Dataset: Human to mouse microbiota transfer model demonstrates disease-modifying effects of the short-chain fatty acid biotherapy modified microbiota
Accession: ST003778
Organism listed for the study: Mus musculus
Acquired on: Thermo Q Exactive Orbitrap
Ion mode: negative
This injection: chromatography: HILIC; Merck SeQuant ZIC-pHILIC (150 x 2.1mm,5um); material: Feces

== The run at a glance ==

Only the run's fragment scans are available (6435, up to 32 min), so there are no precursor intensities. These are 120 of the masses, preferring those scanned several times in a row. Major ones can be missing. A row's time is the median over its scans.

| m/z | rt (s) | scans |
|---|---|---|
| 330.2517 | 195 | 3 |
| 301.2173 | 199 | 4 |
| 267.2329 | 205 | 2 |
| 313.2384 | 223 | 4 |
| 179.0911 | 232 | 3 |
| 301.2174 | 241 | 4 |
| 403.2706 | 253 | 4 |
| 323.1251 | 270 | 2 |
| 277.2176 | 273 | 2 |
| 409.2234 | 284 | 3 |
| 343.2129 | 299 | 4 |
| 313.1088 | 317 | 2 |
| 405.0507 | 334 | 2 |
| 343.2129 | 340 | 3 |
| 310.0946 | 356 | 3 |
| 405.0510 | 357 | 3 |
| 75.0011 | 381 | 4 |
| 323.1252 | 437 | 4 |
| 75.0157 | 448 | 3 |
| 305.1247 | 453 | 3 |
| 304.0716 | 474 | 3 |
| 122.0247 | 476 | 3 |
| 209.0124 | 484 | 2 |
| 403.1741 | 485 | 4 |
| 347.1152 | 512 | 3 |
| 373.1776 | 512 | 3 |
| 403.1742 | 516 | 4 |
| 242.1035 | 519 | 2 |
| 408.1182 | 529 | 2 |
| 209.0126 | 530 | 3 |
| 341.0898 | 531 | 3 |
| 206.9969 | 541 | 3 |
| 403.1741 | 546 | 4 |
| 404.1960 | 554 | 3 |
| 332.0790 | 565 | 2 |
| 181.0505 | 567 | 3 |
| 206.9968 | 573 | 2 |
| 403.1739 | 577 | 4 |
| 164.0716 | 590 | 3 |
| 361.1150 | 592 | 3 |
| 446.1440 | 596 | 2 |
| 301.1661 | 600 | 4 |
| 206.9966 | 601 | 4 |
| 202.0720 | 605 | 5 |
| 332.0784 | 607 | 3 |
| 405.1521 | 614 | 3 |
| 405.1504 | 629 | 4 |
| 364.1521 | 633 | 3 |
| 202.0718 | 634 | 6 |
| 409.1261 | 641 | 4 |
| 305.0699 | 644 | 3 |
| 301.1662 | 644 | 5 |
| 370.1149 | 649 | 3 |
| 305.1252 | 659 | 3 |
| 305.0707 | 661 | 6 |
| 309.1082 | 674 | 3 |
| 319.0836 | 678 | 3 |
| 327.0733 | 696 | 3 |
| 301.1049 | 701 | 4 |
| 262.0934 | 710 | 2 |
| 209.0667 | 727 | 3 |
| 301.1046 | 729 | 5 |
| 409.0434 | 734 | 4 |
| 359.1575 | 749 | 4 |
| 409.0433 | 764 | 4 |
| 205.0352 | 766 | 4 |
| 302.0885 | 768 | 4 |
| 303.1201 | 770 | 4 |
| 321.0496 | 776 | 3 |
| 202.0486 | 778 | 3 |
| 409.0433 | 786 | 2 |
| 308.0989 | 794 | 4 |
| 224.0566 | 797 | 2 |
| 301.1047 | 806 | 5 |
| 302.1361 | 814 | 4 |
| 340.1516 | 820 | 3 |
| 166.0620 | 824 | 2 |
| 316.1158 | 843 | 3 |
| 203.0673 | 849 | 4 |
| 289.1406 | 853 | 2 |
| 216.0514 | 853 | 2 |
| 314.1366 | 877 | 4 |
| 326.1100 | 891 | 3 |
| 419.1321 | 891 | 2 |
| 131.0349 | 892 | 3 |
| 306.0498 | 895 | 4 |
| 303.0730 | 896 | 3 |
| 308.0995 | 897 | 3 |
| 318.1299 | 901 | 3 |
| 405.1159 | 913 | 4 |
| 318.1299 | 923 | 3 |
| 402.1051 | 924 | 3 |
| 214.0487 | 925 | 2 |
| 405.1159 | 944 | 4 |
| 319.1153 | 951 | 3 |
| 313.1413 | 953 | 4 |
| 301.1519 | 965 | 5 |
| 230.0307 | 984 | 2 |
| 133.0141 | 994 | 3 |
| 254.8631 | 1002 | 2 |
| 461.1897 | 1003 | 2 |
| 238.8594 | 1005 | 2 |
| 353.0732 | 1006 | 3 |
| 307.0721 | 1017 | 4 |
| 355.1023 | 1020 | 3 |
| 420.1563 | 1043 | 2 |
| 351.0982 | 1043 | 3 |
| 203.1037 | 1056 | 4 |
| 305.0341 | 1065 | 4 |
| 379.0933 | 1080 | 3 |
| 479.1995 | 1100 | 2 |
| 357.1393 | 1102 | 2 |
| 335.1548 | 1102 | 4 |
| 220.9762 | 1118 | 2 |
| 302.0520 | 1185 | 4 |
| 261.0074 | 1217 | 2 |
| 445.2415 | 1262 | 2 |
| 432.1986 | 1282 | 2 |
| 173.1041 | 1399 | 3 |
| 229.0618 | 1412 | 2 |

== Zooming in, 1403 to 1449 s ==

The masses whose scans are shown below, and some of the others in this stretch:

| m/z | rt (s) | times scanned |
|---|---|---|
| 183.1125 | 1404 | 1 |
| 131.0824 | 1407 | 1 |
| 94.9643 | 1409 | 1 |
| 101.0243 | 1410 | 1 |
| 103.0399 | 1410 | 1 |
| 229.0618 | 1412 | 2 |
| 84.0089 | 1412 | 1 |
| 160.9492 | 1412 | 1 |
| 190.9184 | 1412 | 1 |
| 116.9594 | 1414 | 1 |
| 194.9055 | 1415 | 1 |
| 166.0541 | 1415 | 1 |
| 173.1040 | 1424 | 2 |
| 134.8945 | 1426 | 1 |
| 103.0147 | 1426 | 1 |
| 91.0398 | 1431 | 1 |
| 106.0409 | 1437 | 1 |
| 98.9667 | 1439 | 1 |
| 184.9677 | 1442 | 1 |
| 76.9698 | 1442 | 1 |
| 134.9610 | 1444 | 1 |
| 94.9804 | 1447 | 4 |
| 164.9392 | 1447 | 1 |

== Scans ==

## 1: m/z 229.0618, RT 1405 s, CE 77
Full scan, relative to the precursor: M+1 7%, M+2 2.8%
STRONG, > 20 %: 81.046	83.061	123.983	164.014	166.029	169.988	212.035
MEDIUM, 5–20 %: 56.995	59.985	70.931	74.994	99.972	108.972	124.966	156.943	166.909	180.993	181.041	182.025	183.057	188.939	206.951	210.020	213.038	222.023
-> Neutral losses: NH3 to 212.035, C3H9N to 169.988. Fragments with one fitting formula: 81.046 C4H5N2-. Formula: undetermined. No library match.

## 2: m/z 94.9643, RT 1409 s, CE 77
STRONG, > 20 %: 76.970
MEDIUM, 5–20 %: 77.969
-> Likely inorganic or metal-containing ion. The spectrum may be mixed.

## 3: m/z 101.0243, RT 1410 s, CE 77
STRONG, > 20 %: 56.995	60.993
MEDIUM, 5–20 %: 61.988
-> Ion formula probably C4H5O3-. The call may need more than this one scan. Much of the strong signal is not assigned to this ion. The spectrum may be mixed.

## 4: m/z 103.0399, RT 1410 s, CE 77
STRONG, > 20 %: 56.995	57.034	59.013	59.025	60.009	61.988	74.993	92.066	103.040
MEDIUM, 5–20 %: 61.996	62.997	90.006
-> Ion formula C4H7O3-; adduct and structure open. Much of the strong signal is not assigned to this ion. The spectrum may be mixed.

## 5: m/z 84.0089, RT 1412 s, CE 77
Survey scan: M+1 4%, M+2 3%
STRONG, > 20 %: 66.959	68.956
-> Ion formula probably C3H2NO2-.

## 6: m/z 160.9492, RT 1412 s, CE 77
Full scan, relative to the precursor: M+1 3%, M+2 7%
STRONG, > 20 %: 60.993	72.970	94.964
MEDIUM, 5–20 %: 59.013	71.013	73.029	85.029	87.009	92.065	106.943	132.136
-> Formula: undetermined. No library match.

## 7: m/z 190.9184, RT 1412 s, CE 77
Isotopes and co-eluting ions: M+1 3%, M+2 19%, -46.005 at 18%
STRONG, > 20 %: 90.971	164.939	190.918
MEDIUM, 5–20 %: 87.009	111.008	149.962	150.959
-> Likely inorganic or metal-containing ion.

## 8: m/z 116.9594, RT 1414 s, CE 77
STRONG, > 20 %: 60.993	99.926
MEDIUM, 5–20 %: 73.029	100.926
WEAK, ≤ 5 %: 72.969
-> Likely inorganic or metal-containing ion. The spectrum may be mixed.

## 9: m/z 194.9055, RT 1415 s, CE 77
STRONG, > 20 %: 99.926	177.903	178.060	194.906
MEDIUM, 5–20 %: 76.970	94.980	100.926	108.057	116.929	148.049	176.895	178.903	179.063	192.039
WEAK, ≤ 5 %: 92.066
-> Formula: undetermined. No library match. The spectrum may be mixed.

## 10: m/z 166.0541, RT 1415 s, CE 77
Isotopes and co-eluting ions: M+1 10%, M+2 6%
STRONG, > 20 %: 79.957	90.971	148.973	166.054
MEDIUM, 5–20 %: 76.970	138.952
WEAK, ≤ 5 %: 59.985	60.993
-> Likely formula C5H13NO3S ([M-H]-, ion C5H12NO3S-). Likely class: Organic sulfonic acids and derivatives.
Peak assignments: 166.054: C5H12NO3S- precursor; 76.970: CHO2S-; 60.993: CHO3-
Possible structures for C5H13NO3S [M-H]- (probability): 2-(propylamino)ethanesulfonic acid, CCCNCCS(=O)(=O)O, p=0.11; 2-(propan-2-ylamino)ethanesulfonic acid, CC(C)NCCS(=O)(=O)O, p=0.04; none of these, p=0.85

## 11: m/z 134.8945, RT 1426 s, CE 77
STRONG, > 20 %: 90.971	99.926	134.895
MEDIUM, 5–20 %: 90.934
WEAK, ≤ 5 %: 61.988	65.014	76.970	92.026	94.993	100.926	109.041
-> Likely inorganic or metal-containing ion. The spectrum may be mixed.

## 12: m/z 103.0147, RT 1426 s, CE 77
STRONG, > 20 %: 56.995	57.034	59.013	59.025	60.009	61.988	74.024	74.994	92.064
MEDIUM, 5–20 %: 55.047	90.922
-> Ion formula C2H3N2O3-; adduct and structure open. Much of the strong signal is not assigned to this ion. The spectrum may be mixed.

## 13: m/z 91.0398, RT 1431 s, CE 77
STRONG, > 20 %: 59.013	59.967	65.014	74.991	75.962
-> Likely formula C3H8O3 ([M-H]-, ion C3H7O3-). The spectrum may be mixed.

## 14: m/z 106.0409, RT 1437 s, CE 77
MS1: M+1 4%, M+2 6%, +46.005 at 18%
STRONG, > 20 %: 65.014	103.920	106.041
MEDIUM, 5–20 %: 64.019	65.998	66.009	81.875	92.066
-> Ion formula probably C5H4N3-.

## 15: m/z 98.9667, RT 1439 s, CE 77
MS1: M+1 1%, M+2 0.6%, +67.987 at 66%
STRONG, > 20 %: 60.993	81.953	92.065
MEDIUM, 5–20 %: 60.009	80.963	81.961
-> Likely inorganic or metal-containing ion.

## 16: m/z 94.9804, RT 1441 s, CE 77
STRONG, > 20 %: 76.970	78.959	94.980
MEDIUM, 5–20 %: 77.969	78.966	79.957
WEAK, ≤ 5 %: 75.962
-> Likely inorganic or metal-containing ion.

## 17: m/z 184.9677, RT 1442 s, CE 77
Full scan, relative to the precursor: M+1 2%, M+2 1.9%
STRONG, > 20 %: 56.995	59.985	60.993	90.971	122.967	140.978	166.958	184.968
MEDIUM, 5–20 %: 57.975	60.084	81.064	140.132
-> Likely inorganic or metal-containing ion.

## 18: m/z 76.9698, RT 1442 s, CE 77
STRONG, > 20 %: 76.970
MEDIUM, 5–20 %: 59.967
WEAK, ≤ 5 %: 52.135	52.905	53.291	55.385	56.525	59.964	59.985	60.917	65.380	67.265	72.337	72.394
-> Likely inorganic or metal-containing ion.

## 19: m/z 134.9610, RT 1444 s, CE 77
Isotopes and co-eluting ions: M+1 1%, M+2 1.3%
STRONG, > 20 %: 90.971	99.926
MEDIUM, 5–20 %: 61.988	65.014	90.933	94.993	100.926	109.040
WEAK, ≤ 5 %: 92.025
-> Neutral losses: CO2 to 90.971. Formula: undetermined. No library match.

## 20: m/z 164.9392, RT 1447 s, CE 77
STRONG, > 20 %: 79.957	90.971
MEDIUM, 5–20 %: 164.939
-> Likely inorganic or metal-containing ion.

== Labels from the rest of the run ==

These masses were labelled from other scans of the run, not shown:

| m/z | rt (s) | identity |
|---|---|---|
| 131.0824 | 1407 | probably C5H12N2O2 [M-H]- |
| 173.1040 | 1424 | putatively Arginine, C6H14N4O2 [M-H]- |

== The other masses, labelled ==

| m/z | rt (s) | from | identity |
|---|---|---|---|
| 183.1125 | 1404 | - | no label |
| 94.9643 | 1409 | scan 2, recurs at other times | probably an inorganic or metal-containing ion (perhaps background, or a peak's tail) |
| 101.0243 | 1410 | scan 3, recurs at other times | tentatively C4H5O3- (the spectrum may be mixed) (perhaps background, or a peak's tail) |
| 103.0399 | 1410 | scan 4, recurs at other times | probably C4H7O3- (the spectrum may be mixed) (perhaps background, or a peak's tail) |
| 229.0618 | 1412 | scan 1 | no label |
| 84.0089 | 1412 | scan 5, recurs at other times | tentatively C3H2NO2- (perhaps background, or a peak's tail) |
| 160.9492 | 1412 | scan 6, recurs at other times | no label (perhaps background, or a peak's tail) |
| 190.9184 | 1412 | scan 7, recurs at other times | probably an inorganic or metal-containing ion (perhaps background, or a peak's tail) |
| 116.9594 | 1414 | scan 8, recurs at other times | probably an inorganic or metal-containing ion (perhaps background, or a peak's tail) |
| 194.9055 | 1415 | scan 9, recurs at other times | no label (perhaps background, or a peak's tail) |
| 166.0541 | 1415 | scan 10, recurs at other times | probably C5H13NO3S [M-H]- (perhaps background, or a peak's tail) |
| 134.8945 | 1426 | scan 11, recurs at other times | probably an inorganic or metal-containing ion (perhaps background, or a peak's tail) |
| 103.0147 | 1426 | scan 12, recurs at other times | probably C2H3N2O3- (the spectrum may be mixed) (perhaps background, or a peak's tail) |
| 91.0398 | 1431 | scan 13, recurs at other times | probably C3H8O3 [M-H]- (the spectrum may be mixed) (perhaps background, or a peak's tail) |
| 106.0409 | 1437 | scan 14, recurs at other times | tentatively C5H4N3- (perhaps background, or a peak's tail) |
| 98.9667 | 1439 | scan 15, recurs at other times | probably an inorganic or metal-containing ion (perhaps background, or a peak's tail) |
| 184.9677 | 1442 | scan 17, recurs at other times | probably an inorganic or metal-containing ion (perhaps background, or a peak's tail) |
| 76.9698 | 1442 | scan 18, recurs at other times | probably an inorganic or metal-containing ion (perhaps background, or a peak's tail) |
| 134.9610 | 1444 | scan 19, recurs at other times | no label (perhaps background, or a peak's tail) |
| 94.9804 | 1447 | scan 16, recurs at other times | probably an inorganic or metal-containing ion (perhaps background, or a peak's tail) |
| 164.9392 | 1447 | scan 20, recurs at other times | probably an inorganic or metal-containing ion (perhaps background, or a peak's tail) |